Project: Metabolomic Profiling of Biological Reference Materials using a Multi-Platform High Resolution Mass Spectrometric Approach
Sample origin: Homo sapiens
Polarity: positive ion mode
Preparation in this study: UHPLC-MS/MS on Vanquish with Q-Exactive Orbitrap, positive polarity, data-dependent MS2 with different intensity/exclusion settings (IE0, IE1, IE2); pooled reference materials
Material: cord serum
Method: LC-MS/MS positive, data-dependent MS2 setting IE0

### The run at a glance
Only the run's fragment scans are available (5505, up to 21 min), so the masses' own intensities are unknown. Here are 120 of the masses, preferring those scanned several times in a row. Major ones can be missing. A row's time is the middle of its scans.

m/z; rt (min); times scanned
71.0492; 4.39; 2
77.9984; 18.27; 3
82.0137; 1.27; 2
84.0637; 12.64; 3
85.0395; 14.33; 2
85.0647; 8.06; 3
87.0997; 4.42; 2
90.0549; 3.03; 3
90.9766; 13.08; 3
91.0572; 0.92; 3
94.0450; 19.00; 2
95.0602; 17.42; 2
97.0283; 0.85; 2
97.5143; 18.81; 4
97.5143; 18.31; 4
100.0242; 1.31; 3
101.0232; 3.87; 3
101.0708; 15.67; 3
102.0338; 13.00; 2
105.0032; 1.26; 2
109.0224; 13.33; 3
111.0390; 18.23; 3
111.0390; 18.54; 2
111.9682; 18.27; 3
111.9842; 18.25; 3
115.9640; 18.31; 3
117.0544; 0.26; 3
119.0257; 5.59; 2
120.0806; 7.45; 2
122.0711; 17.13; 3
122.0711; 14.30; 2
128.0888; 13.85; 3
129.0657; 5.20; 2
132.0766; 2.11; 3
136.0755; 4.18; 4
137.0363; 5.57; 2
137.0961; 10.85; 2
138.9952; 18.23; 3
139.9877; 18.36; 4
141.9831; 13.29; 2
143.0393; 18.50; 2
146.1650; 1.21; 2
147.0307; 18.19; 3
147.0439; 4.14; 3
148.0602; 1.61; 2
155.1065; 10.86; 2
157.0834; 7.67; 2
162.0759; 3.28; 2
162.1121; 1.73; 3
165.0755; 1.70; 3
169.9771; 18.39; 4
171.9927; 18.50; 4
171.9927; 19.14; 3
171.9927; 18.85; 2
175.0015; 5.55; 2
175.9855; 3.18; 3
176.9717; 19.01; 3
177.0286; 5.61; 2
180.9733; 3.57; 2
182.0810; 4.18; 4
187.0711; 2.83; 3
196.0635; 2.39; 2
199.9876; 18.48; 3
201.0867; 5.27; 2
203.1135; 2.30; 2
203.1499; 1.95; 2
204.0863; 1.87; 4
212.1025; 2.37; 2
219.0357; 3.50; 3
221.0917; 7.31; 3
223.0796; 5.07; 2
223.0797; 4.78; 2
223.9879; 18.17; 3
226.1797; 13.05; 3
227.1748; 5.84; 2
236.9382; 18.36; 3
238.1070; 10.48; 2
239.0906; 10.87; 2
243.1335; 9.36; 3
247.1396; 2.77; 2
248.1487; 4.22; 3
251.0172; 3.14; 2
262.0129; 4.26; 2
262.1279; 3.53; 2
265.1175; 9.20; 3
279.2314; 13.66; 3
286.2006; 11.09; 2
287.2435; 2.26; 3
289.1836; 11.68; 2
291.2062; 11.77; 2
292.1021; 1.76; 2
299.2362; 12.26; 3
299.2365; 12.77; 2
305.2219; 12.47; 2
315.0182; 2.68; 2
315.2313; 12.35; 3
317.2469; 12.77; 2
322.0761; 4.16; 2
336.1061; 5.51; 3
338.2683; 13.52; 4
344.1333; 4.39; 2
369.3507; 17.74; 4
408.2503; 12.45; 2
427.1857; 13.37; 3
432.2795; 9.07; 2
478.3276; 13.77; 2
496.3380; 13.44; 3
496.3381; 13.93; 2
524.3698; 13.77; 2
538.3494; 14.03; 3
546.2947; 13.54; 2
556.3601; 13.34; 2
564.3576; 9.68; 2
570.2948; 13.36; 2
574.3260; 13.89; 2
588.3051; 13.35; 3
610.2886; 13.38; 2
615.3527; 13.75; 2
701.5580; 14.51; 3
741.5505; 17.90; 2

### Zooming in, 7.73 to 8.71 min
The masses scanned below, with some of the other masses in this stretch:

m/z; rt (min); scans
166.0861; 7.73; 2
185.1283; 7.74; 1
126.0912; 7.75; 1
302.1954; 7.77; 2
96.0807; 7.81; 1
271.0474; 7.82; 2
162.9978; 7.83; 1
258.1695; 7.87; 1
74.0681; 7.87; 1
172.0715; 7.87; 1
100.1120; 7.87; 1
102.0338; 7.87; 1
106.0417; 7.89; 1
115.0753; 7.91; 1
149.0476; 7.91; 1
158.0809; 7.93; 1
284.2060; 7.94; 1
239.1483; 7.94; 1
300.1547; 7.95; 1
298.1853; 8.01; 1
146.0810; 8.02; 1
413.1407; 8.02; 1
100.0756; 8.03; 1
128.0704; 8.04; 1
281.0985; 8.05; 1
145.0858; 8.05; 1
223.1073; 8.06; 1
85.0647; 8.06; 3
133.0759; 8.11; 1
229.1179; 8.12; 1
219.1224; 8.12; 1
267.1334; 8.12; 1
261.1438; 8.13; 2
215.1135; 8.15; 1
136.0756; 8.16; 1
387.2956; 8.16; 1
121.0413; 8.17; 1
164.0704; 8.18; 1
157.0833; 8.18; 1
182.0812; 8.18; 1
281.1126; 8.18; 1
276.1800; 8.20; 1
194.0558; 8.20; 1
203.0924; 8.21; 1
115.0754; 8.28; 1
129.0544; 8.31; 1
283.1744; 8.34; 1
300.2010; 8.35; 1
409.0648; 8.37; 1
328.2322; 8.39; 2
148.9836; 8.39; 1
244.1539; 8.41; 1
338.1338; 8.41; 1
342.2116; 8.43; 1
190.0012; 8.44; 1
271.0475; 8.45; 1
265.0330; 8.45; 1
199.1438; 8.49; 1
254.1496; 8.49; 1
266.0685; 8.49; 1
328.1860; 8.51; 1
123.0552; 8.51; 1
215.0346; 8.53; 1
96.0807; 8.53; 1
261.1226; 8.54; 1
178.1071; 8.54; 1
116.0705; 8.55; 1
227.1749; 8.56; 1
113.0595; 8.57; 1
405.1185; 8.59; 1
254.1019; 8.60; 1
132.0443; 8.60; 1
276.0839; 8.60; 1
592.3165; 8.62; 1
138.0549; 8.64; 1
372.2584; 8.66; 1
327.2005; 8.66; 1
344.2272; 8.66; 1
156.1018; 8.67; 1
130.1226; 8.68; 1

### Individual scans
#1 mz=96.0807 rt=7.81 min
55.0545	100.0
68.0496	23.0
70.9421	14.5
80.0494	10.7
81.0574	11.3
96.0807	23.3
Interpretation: Composition C6H10N+; not identified further.
Fragment ions:
  55.0545 C4H7+ (loss of C2H3N)
  68.0496 C4H6N+ (loss of C2H4)
  80.0494 C5H6N+ (loss of CH4)
  96.0807 C6H10N+ (precursor)

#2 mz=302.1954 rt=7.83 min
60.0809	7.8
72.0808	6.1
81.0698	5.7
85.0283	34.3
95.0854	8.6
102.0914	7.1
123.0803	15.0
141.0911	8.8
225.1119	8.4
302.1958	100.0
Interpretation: Level 3: CAR 8:1;O | C15H27NO5 | [M+H]+.
Fragment ions:
  60.0809 C3H10N+
  72.0808 C4H10N+
  81.0698 C6H9+
  85.0283 C4H5O2+
  95.0854 C7H11+
  102.0914 C5H12NO+
  123.0803 C8H11O+
  141.0911 C8H13O2+
  225.1119 C12H17O4+
  302.1958 C15H28NO5+ (precursor)

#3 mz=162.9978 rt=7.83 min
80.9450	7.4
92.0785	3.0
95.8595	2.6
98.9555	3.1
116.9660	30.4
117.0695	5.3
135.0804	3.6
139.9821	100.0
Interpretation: Reads as inorganic or metal-containing ion.

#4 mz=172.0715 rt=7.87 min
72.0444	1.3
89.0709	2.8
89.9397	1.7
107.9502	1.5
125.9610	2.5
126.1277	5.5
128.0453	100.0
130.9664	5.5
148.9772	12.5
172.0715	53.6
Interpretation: Metronidazole, Cc1ncc([N+](=O)[O-])n1CCO; C6H9N3O3, [M+H]+. No standard was run. Likely class: Azoles.
Fragment ions:
  128.0453 C4H6N3O2+ (loss of C2H4O)
  172.0715 C6H10N3O3+ (precursor)
Chance of each structure for C6H9N3O3 [M+H]+:
  Metronidazole, Cc1ncc([N+](=O)[O-])n1CCO: 99%
  none of these: 1%

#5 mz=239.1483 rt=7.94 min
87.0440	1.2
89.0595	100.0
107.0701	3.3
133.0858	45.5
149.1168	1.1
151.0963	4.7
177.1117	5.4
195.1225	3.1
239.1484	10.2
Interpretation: Composition C10H23O6+; not identified further. Likely class: Organooxygen compounds. May be an in-source fragment.
Fragment ions:
  89.0595 C4H9O2+
  133.0858 C6H13O3+
  151.0963 C6H15O4+ (loss of C4H8O2)
  177.1117 C8H17O4+ (loss of C2H6O2)
  239.1484 C10H23O6+ (precursor)

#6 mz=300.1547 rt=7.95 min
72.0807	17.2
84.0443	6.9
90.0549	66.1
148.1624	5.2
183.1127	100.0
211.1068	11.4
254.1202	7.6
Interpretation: Likely formula C13H21N3O5 ([M+H]+, ion C13H22N3O5+).
Fragment ions:
  72.0807 C4H10N+
  84.0443 C4H6NO+
  90.0549 C3H8NO2+
  183.1127 C9H15N2O2+
  211.1068 C10H15N2O3+ (loss of C3H7NO2)
Chance of each structure for C13H21N3O5 [M+H]+:
  CC(NC(=O)C(NC(=O)C1CCC(=O)N1)C(C)C)C(=O)O (in silico): 12%
  COC(=O)CNC(=O)C(NC(=O)C1CCC(=O)N1)C(C)C (in silico): 5%
  none of these: 83%

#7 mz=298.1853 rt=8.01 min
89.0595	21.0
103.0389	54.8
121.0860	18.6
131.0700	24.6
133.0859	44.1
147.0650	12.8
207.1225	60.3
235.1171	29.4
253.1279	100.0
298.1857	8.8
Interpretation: Likely formula C12H24O7 ([M+NH4]+, ion C12H28NO7+).
Fragment ions:
  89.0595 C4H9O2+
  103.0389 C4H7O3+
  121.0860 C5H13O3+
  131.0700 C6H11O3+
  133.0859 C6H13O3+
  147.0650 C6H11O4+
  207.1225 C9H19O5+ (loss of C3H9NO2)
  235.1171 C10H19O6+
  253.1279 C10H21O7+ (loss of C2H7N)
  298.1857 C12H28NO7+ (precursor)
Chance of each structure for C12H24O7 [M+NH4]+:
  CCOC(=O)COCCOCCOCCOCCO: 48%
  none of these: 52%

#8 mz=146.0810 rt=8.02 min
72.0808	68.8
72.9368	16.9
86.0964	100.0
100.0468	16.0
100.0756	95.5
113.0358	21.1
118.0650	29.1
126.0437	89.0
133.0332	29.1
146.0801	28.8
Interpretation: Likely formula C6H11NO3 ([M+H]+, ion C6H12NO3+).
Fragment ions:
  72.0808 C4H10N+ (loss of C2H2O3)
  100.0756 C5H10NO+ (loss of CH2O2)
  146.0801 C6H12NO3+ (precursor)
Chance of each structure for C6H11NO3 [M+H]+:
  3-amino-4-methyl-2-oxopentanoic acid, CC(C)C(N)C(=O)C(=O)O: 8%
  2-formamido-3-methylbutanoic acid, CC(C)C(NC=O)C(=O)O: 8%
  none of these: 84%

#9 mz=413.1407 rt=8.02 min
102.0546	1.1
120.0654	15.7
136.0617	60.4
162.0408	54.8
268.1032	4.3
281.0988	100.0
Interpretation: Tentative: N6-Threonylcarbamoyladenosine (C15H20N6O8, [M+H]+), CC(O)C(NC(=O)Nc1ncnc2c1ncn2C1OC(CO)C(O)C1O)C(=O)O, or a close isomer.
Fragment ions:
  120.0654 C4H10NO3+
  136.0617 C5H6N5+
  162.0408 C6H4N5O+
  281.0988 C10H13N6O4+

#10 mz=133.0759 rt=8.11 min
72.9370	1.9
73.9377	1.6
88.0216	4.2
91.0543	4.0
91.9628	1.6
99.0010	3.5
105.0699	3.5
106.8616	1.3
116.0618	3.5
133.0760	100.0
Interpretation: Best ion formula, uncertain: C8H9N2+.

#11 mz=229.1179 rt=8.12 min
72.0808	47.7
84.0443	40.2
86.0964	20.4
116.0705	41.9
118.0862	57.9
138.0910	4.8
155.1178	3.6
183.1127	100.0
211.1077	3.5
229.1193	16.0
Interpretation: Composition C10H17N2O4+; not identified further. Likely class: Carboxylic acids and derivatives.
Fragment ions:
  72.0808 C4H10N+
  84.0443 C4H6NO+
  86.0964 C5H12N+
  116.0705 C5H10NO2+
  118.0862 C5H12NO2+
  138.0910 C8H12NO+ (loss of C2H5NO3)
  183.1127 C9H15N2O2+ (loss of CH2O2)
  229.1193 C10H17N2O4+ (precursor)
Chance of each structure for C10H16N2O4 [M+H]+:
  Pyroglutamylvaline, CC(C)C(NC(=O)C1CCC(=O)N1)C(=O)O: 29%
  3-(3,6-dioxo-5-propan-2-ylpiperazin-2-yl)propanoic acid, CC(C)C1NC(=O)C(CCC(=O)O)NC1=O: 7%
  none of these: 64%

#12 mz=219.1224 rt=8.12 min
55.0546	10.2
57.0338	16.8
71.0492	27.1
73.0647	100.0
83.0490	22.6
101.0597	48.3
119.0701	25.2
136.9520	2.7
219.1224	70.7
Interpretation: Composition C10H19O5+; not identified further.
Fragment ions:
  55.0546 C4H7+
  57.0338 C3H5O+
  71.0492 C4H7O+
  73.0647 C4H9O+
  83.0490 C5H7O+
  101.0597 C5H9O2+
  119.0701 C5H11O3+
  219.1224 C10H19O5+ (precursor)

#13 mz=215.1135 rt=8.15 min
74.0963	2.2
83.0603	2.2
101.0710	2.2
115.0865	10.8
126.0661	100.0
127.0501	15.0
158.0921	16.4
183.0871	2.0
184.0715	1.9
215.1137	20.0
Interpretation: Likely formula C8H14N4O3 ([M+H]+, ion C8H15N4O3+).
Fragment ions:
  115.0865 C5H11N2O+
  126.0661 C5H8N3O+ (loss of C3H7NO2)
  127.0501 C5H7N2O2+ (loss of C3H8N2O)
  158.0921 C6H12N3O2+ (loss of C2H3NO)
  215.1137 C8H15N4O3+ (precursor)

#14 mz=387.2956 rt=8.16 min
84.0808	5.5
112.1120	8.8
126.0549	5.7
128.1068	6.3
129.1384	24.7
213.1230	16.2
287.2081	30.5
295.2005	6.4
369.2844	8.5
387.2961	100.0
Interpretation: C19H39N4O4+ fits the precursor's mass; [M+H]+ of C19H38N4O4. Structure not assigned.
Fragment ions:
  84.0808 C5H10N+
  112.1120 C7H14N+
  126.0549 C6H8NO2+
  128.1068 C7H14NO+
  129.1384 C7H17N2+
  213.1230 C10H17N2O3+
  287.2081 C13H27N4O3+
  295.2005 C16H27N2O3+
  369.2844 C19H37N4O3+ (loss of H2O)
  387.2961 C19H39N4O4+ (precursor)

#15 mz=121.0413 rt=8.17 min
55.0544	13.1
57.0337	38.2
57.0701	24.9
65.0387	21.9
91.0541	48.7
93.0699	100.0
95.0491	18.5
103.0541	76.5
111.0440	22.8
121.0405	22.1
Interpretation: Best ion formula, uncertain: C5H10ClO+. This scan alone may not settle the call.

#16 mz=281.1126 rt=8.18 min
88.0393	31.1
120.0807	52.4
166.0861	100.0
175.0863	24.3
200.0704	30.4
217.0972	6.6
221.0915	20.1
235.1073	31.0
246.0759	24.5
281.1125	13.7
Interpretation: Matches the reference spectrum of Asp-Phe. Formula C13H16N2O5, ion [M+H]+, structure NC(CC(=O)O)C(O)=NC(Cc1ccccc1)C(=O)O.
Fragment ions:
  88.0393 C3H6NO2+
  120.0807 C8H10N+ phenylalanine immonium
  166.0861 C9H12NO2+
  175.0863 C10H11N2O+
  200.0704 C12H10NO2+
  217.0972 C12H13N2O2+ (loss of CH2O2 + H2O)
  221.0915 C11H13N2O3+ (loss of C2H4O2)
  235.1073 C12H15N2O3+ (loss of CH2O2)
  246.0759 C13H12NO4+ (loss of H2O + NH3)
  281.1125 C13H17N2O5+ (precursor)

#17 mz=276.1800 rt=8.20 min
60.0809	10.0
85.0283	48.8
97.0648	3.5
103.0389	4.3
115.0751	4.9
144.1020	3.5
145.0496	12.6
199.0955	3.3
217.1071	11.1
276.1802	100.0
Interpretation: Fragments are those of a acylcarnitine. Mass fits CAR 6:0;O, C13H25NO5, as [M+H]+. Only the carbons, unsaturation and extra oxygens of the chain are known.
Fragment ions:
  60.0809 C3H10N+
  85.0283 C4H5O2+
  97.0648 C6H9O+
  103.0389 C4H7O3+
  115.0751 C6H11O2+
  144.1020 C7H14NO2+
  145.0496 C6H9O4+
  199.0955 C10H15O4+
  217.1071 C10H17O5+ (loss of C3H9N)
  276.1802 C13H26NO5+ (precursor)

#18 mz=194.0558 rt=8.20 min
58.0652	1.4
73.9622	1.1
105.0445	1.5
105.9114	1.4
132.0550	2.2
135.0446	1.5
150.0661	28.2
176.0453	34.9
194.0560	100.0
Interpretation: Likely formula C8H7N3O3 ([M+H]+, ion C8H8N3O3+).
Fragment ions:
  105.0445 C6H5N2+ (loss of C2H3NO3)
  132.0550 C7H6N3+ (loss of CH2O3)
  150.0661 C7H8N3O+ (loss of CO2)
  176.0453 C8H6N3O2+ (loss of H2O)
  194.0560 C8H8N3O3+ (precursor)

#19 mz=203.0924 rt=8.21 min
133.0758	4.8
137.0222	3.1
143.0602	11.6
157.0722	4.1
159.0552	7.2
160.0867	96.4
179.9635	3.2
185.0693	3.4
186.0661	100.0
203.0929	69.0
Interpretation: Composition C10H11N4O+; not identified further.
Fragment ions:
  133.0758 C8H9N2+ (loss of C2H2N2O)
  143.0602 C9H7N2+ (loss of CH4N2O)
  159.0552 C9H7N2O+ (loss of CH4N2)
  160.0867 C9H10N3+ (loss of HNCO)
  186.0661 C10H8N3O+ (loss of NH3)
  203.0929 C10H11N4O+ (precursor)

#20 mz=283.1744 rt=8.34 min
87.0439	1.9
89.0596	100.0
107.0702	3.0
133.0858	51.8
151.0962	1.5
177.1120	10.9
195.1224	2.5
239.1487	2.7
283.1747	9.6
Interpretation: [M+H]+ of Hexaethylene glycol (C12H26O7); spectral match. C(CO)OCCOCCOCCOCCOCCO No standard was run, so an isomer is possible.
Fragment ions:
  87.0439 C4H7O2+
  89.0596 C4H9O2+
  133.0858 C6H13O3+
  151.0962 C6H15O4+
  177.1120 C8H17O4+
  195.1224 C8H19O5+ (loss of C4H8O2)
  239.1487 C10H23O6+ (loss of C2H4O)
  283.1747 C12H27O7+ (precursor)

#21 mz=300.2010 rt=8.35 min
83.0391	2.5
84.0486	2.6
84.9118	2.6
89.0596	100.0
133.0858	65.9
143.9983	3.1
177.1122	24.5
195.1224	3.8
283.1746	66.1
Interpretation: Comes out with scan 20, and together they fit one molecule, C12H26O7, as [M+H]+ there and [M+NH4]+ here. Hexaethylene glycol, OCCOCCOCCOCCOCCOCCO; C12H26O7, [M+NH4]+. No standard was run.
Fragment ions:
  89.0596 C4H9O2+
  133.0858 C6H13O3+
  283.1746 C12H27O7+ (loss of NH3)
Chance of each structure for C12H26O7 [M+NH4]+:
  Hexaethylene glycol, OCCOCCOCCOCCOCCOCCO: 94%
  none of these: 6%

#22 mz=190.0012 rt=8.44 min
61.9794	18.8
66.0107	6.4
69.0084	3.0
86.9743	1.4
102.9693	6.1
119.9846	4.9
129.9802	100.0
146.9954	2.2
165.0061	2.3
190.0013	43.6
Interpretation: Likely formula C5H4ClN3O3 ([M+H]+, ion C5H5ClN3O3+).
Fragment ions:
  61.9794 CHClN+
  102.9693 C2ClN2O+ (loss of C3H5NO2)
  119.9846 C3H3ClNO2+ (loss of C2H2N2O)
  129.9802 C3HClN3O+ (loss of C2H4O2)
  190.0013 C5H5ClN3O3+ (precursor)

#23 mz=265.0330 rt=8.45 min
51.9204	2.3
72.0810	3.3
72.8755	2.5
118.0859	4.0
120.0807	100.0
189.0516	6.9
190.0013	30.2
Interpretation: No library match. Formula: undetermined. Mass differences fit C2H5NO2 to 190.0013.

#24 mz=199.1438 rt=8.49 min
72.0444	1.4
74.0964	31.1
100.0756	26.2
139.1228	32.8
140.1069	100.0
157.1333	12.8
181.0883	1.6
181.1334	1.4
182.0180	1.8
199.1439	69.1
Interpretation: Composition C10H19N2O2+; not identified further.
Fragment ions:
  74.0964 C4H12N+
  100.0756 C5H10NO+ (loss of C5H9NO)
  139.1228 C8H15N2+ (loss of C2H4O2)
  140.1069 C8H14NO+ (loss of C2H5NO)
  157.1333 C8H17N2O+ (loss of C2H2O)
  199.1439 C10H19N2O2+ (precursor)

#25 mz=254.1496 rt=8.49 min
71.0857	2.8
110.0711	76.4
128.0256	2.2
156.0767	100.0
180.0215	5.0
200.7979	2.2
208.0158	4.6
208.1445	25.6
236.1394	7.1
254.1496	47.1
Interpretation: [M+H]+ of C12H19N3O3: 2-(hexanoylamino)-3-(1H-imidazol-5-yl)propanoic acid, CCCCCC(=O)NC(Cc1cnc[nH]1)C(=O)O, or an isomer much like it.
Fragment ions:
  110.0711 C5H8N3+
  156.0767 C6H10N3O2+ (loss of C6H10O)
  208.1445 C11H18N3O+ (loss of CH2O2)
  236.1394 C12H18N3O2+ (loss of H2O)
  254.1496 C12H20N3O3+ (precursor)
Chance of each structure for C12H19N3O3 [M+H]+:
  2-(hexanoylamino)-3-(1H-imidazol-5-yl)propanoic acid, CCCCCC(=O)NC(Cc1cnc[nH]1)C(=O)O: 37%
  His-C6:0, CCCCCC(=O)NC(Cc1ncc[nH]1)C(=O)O: 4%
  none of these: 59%

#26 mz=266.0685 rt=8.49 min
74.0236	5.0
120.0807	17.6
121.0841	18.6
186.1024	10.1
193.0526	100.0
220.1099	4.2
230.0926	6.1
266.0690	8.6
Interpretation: Best ion formula, uncertain: C12H13ClN3O2+.
Fragment ions:
  74.0236 C2H4NO2+
  120.0807 C8H10N+
  186.1024 C11H12N3+ (loss of CHClO2)
  193.0526 C10H10ClN2+ (loss of C2H3NO2)
  230.0926 C12H12N3O2+ (loss of HCl)
  266.0690 C12H13ClN3O2+ (precursor)

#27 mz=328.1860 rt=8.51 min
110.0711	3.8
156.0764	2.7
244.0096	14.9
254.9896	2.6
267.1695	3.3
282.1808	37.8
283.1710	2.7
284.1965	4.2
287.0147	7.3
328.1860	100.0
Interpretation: Best ion formula, uncertain: C15H26N3O5+.
Fragment ions:
  110.0711 C5H8N3+
  156.0764 C6H10N3O2+
  267.1695 C14H23N2O3+ (loss of CH3NO2)
  282.1808 C14H24N3O3+ (loss of CH2O2)
  284.1965 C14H26N3O3+ (loss of CO2)
  328.1860 C15H26N3O5+ (precursor)

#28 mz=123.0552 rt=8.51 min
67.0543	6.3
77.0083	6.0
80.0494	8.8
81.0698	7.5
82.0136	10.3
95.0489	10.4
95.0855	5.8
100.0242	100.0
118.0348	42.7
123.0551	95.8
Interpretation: Best ion formula, uncertain: C6H7N2O+. Much of the strong signal is not assigned to this ion.

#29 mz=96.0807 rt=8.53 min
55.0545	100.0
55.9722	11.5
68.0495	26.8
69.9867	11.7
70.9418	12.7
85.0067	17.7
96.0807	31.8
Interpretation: Composition C6H10N+; not identified further.
Fragment ions:
  55.0545 C4H7+ (loss of C2H3N)
  68.0495 C4H6N+ (loss of C2H4)
  96.0807 C6H10N+ (precursor)

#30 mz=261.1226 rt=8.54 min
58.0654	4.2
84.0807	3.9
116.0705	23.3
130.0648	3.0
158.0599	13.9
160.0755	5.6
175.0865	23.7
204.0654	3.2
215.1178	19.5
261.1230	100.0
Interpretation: Likely formula C14H16N2O3 ([M+H]+, ion C14H17N2O3+). Likely class: Carboxylic acids and derivatives.
Fragment ions:
  58.0654 C3H8N+
  84.0807 C5H10N+
  116.0705 C5H10NO2+
  130.0648 C9H8N+
  158.0599 C10H8NO+
  160.0755 C10H10NO+
  175.0865 C10H11N2O+ (loss of C4H6O2)
  204.0654 C11H10NO3+ (loss of C3H7N)
  215.1178 C13H15N2O+ (loss of CH2O2)
  261.1230 C14H17N2O3+ (precursor)
Chance of each structure for C14H16N2O3 [M+H]+:
  CC1(C)NC(C(=O)O)CC12C(O)=Nc1ccccc12 (in silico): 13%
  CCC1NC(C(=O)O)CC12C(=O)Nc1ccccc12 (in silico): 5%
  none of these: 82%

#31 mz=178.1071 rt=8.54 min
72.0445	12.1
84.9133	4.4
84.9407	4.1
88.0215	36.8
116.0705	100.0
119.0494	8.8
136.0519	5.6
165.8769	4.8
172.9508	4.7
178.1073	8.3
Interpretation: Best ion formula, uncertain: C7H16NO4+. Another ion of the same compound would help confirm this.
Fragment ions:
  72.0445 C3H6NO+
  116.0705 C5H10NO2+ (loss of C2H6O2)
  178.1073 C7H16NO4+ (precursor)

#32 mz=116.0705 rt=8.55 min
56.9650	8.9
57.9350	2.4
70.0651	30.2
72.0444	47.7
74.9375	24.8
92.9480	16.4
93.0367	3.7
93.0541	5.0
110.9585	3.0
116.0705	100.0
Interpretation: Composition C5H10NO2+; not identified further. Likely class: Carboxylic acids and derivatives. May be an in-source fragment.
Fragment ions:
  70.0651 C4H8N+ (loss of CH2O2)
  72.0444 C3H6NO+ (loss of C2H4O)
  116.0705 C5H10NO2+ (precursor)

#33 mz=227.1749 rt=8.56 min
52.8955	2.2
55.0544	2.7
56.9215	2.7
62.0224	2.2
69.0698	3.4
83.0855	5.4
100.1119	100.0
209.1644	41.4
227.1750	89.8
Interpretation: Composition C12H23N2O2+; not identified further.
Fragment ions:
  83.0855 C6H11+
  100.1119 C6H14N+
  209.1644 C12H21N2O+ (loss of H2O)
  227.1750 C12H23N2O2+ (precursor)

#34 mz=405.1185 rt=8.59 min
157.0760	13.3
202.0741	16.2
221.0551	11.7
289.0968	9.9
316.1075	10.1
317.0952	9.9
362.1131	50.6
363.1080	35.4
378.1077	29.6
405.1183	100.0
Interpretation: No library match. Formula candidates: C21H17N4O5+ 0.47. Mass differences fit HCN to 378.1077, C2H2O to 363.1080, HNCO to 362.1131. Small ions: 157.0760 C10H9N2+.

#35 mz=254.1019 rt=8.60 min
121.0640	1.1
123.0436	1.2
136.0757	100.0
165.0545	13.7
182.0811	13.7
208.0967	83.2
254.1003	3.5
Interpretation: Likely N-Lactoyl-tyrosine (N-Lac-Tyr), CC(O)C(=O)NC(Cc1ccc(O)cc1)C(=O)O (C12H15NO5, [M+H]+).
Fragment ions:
  136.0757 C8H10NO+ tyrosine immonium
  165.0545 C9H9O3+ (loss of C3H7NO2)
  182.0811 C9H12NO3+ (loss of C3H4O2)
  208.0967 C11H14NO3+ (loss of CH2O2)
  254.1003 C12H16NO5+ (precursor)
Chance of each structure for C12H15NO5 [M+H]+:
  N-Lactoyl-tyrosine (N-Lac-Tyr), CC(O)C(=O)NC(Cc1ccc(O)cc1)C(=O)O: 78%
  none of these: 22%

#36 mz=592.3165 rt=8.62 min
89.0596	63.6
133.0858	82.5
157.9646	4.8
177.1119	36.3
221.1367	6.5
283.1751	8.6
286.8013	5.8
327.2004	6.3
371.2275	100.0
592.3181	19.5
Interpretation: Best ion formula, uncertain: C24H50NO15+.
Fragment ions:
  89.0596 C4H9O2+
  133.0858 C6H13O3+
  177.1119 C8H17O4+
  283.1751 C12H27O7+
  327.2004 C14H31O8+
  371.2275 C16H35O9+
  592.3181 C24H50NO15+ (precursor)

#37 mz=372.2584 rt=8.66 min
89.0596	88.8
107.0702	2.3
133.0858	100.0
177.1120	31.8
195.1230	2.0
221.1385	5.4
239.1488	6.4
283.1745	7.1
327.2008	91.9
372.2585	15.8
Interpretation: Likely formula C16H34O8 ([M+NH4]+, ion C16H38NO8+).
Fragment ions:
  89.0596 C4H9O2+
  133.0858 C6H13O3+
  177.1120 C8H17O4+
  239.1488 C10H23O6+
  283.1745 C12H27O7+ (loss of C4H11NO)
  327.2008 C14H31O8+ (loss of C2H7N)
  372.2585 C16H38NO8+ (precursor)
Chance of each structure for C16H34O8 [M+NH4]+:
  CCOCCOCCOCCOCCOCCOCCOCCO: 20%
  none of these: 80%

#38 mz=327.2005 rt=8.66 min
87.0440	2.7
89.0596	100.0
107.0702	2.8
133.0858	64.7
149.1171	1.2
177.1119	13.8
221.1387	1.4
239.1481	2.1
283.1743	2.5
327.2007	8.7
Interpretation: Composition C14H31O8+; not identified further. Likely class: Organooxygen compounds.
Fragment ions:
  89.0596 C4H9O2+
  133.0858 C6H13O3+
  177.1119 C8H17O4+
  327.2007 C14H31O8+ (precursor)

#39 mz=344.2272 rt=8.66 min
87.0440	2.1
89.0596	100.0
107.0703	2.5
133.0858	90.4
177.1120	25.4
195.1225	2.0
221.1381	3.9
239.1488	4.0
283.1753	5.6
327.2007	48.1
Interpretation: heptaethylene glycol, OCCOCCOCCOCCOCCOCCOCCO; C14H30O8, [M+NH4]+. No standard was run. Likely class: Organooxygen compounds.
Fragment ions:
  89.0596 C4H9O2+
  133.0858 C6H13O3+
  177.1120 C8H17O4+
  239.1488 C10H23O6+
  283.1753 C12H27O7+ (loss of C2H7NO)
  327.2007 C14H31O8+ (loss of NH3)
Chance of each structure for C14H30O8 [M+NH4]+:
  heptaethylene glycol, OCCOCCOCCOCCOCCOCCOCCO: 96%
  none of these: 4%

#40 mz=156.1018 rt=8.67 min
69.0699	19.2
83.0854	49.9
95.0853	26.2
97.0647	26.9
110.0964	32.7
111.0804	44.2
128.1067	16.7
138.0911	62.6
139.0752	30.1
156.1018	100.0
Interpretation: Likely formula C8H13NO2 ([M+H]+, ion C8H14NO2+).
Fragment ions:
  69.0699 C5H9+ (loss of C3H5NO2)
  83.0854 C6H11+ (loss of C2H3NO2)
  95.0853 C7H11+ (loss of CH3NO2)
  97.0647 C6H9O+ (loss of C2H5NO)
  110.0964 C7H12N+ (loss of CH2O2)
  111.0804 C7H11O+ (loss of CH3NO)
  128.1067 C7H14NO+ (loss of CO)
  138.0911 C8H12NO+ (loss of H2O)
  139.0752 C8H11O2+ (loss of NH3)
  156.1018 C8H14NO2+ (precursor)
Chance of each structure for C8H13NO2 [M+H]+:
  Bemegride, CCC1(C)CC(=O)NC(=O)C1: 11%
  azonane-2,9-dione, O=C1CCCCCCC(=O)N1: 3%
  none of these: 86%

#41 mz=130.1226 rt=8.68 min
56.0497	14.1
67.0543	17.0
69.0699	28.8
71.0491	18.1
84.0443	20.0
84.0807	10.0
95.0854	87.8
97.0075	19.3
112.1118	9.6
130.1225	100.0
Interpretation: Composition C7H16NO+; not identified further.
Fragment ions:
  56.0497 C3H6N+ (loss of C4H10O)
  67.0543 C5H7+
  69.0699 C5H9+ (loss of C2H7NO)
  71.0491 C4H7O+ (loss of C3H9N)
  84.0807 C5H10N+ (loss of C2H6O)
  95.0854 C7H11+ (loss of H2O + NH3)
  112.1118 C7H14N+ (loss of H2O)
  130.1225 C7H16NO+ (precursor)

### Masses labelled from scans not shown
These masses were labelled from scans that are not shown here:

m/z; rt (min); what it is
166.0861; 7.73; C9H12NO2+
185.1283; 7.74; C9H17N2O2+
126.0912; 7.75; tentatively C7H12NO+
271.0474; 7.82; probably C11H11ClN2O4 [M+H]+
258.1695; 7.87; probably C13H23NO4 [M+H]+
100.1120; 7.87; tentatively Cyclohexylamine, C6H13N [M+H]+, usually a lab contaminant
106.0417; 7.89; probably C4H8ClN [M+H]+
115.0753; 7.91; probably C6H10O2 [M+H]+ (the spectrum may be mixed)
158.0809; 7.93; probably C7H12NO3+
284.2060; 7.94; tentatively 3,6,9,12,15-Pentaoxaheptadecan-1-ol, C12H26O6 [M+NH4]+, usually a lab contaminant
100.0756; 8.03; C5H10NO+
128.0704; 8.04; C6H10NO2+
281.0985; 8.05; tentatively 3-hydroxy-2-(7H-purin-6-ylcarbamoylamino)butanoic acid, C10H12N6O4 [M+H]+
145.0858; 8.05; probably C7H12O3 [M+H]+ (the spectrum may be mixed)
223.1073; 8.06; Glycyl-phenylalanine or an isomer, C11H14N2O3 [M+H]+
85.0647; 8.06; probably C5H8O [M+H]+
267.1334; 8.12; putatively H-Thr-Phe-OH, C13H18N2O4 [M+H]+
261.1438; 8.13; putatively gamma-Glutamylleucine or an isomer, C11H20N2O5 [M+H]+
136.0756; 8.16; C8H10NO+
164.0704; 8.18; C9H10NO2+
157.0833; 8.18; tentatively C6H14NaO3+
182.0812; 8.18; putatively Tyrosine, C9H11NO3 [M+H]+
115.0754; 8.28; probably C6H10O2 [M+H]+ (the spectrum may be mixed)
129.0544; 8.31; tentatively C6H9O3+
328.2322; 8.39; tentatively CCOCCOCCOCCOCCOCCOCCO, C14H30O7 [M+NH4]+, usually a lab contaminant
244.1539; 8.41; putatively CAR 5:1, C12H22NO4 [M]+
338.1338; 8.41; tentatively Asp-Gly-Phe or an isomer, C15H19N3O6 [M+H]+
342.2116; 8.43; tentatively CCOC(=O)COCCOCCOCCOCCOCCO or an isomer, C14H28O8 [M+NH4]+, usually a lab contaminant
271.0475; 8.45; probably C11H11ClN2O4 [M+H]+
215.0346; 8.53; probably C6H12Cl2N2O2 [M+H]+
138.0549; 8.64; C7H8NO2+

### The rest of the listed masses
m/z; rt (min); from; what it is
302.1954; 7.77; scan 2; CAR 8:1;O, C15H27NO5 [M+H]+
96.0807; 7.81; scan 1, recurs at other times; C6H10N+ (perhaps background, or a peak's tail)
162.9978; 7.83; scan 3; probably an inorganic or metal-containing ion
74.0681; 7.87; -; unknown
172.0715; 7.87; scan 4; Metronidazole, C6H9N3O3 [M+H]+
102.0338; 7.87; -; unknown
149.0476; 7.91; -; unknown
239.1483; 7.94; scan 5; C10H23O6+, in a PEG-type series, so probably a contaminant
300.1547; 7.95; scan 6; probably C13H21N3O5 [M+H]+
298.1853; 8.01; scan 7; probably C12H24O7 [M+NH4]+, in a PEG-type series, so probably a contaminant
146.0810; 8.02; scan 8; probably C6H11NO3 [M+H]+
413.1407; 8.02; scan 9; tentatively N6-Threonylcarbamoyladenosine or an isomer, C15H20N6O8 [M+H]+
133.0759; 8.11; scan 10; tentatively C8H9N2+
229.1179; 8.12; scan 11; C10H17N2O4+
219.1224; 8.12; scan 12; C10H19O5+
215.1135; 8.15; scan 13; probably C8H14N4O3 [M+H]+
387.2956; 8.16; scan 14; probably C19H38N4O4 [M+H]+
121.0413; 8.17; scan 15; tentatively C5H10ClO+
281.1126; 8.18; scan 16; putatively Asp-Phe, C13H16N2O5 [M+H]+
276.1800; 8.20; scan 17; CAR 6:0;O, C13H25NO5 [M+H]+
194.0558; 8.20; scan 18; probably C8H7N3O3 [M+H]+
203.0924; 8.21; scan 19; C10H11N4O+
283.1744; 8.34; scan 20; putatively Hexaethylene glycol, C12H26O7 [M+H]+, usually a lab contaminant
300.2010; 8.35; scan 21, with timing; probably [M+NH4]+ of the molecule that gives 283.1744 (putatively Hexaethylene glycol), usually a lab contaminant
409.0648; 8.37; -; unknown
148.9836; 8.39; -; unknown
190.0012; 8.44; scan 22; probably C5H4ClN3O3 [M+H]+
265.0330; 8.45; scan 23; unknown
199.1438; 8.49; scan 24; C10H19N2O2+
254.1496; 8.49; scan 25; 2-(hexanoylamino)-3-(1H-imidazol-5-yl)propanoic acid or an isomer, C12H19N3O3 [M+H]+
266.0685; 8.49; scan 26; tentatively C12H13ClN3O2+
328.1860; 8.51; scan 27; tentatively C15H26N3O5+
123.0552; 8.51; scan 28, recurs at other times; tentatively C6H7N2O+ (the spectrum may be mixed) (perhaps background, or a peak's tail)
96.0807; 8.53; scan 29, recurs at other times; C6H10N+ (perhaps background, or a peak's tail)
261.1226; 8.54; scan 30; probably C14H16N2O3 [M+H]+
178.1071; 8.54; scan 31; tentatively C7H16NO4+
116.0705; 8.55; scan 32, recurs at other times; C5H10NO2+ (perhaps background, or a peak's tail)
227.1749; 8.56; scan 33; C12H23N2O2+
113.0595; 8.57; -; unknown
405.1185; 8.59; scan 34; unknown
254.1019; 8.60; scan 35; likely N-Lactoyl-tyrosine (N-Lac-Tyr), C12H15NO5 [M+H]+
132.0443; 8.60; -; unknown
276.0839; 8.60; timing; probably [M+Na]+ of the molecule that gives 254.1019 (likely N-Lactoyl-tyrosine (N-Lac-Tyr))
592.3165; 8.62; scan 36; tentatively C24H50NO15+
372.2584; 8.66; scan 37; probably C16H34O8 [M+NH4]+, in a PEG-type series, so probably a contaminant
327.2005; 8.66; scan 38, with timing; probably [M+H]+ of the molecule that gives 344.2272 (heptaethylene glycol), usually a lab contaminant
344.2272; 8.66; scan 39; heptaethylene glycol, C14H30O8 [M+NH4]+, usually a lab contaminant
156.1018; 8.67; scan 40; probably C8H13NO2 [M+H]+
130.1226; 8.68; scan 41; C7H16NO+

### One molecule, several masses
- At 8.34 min, 2 masses probably come from one molecule, putatively Hexaethylene glycol (C12H26O7), usually a lab contaminant: 283.1744 [M+H]+ and 300.2010 [M+NH4]+.
- At 8.60 min, 2 masses probably come from one molecule, likely N-Lactoyl-tyrosine (N-Lac-Tyr) (C12H15NO5): 254.1019 [M+H]+ and 276.0839 [M+Na]+.
- At 8.66 min, 2 masses probably come from one molecule, heptaethylene glycol (C14H30O8), usually a lab contaminant: 344.2272 [M+NH4]+ and 327.2005 [M+H]+.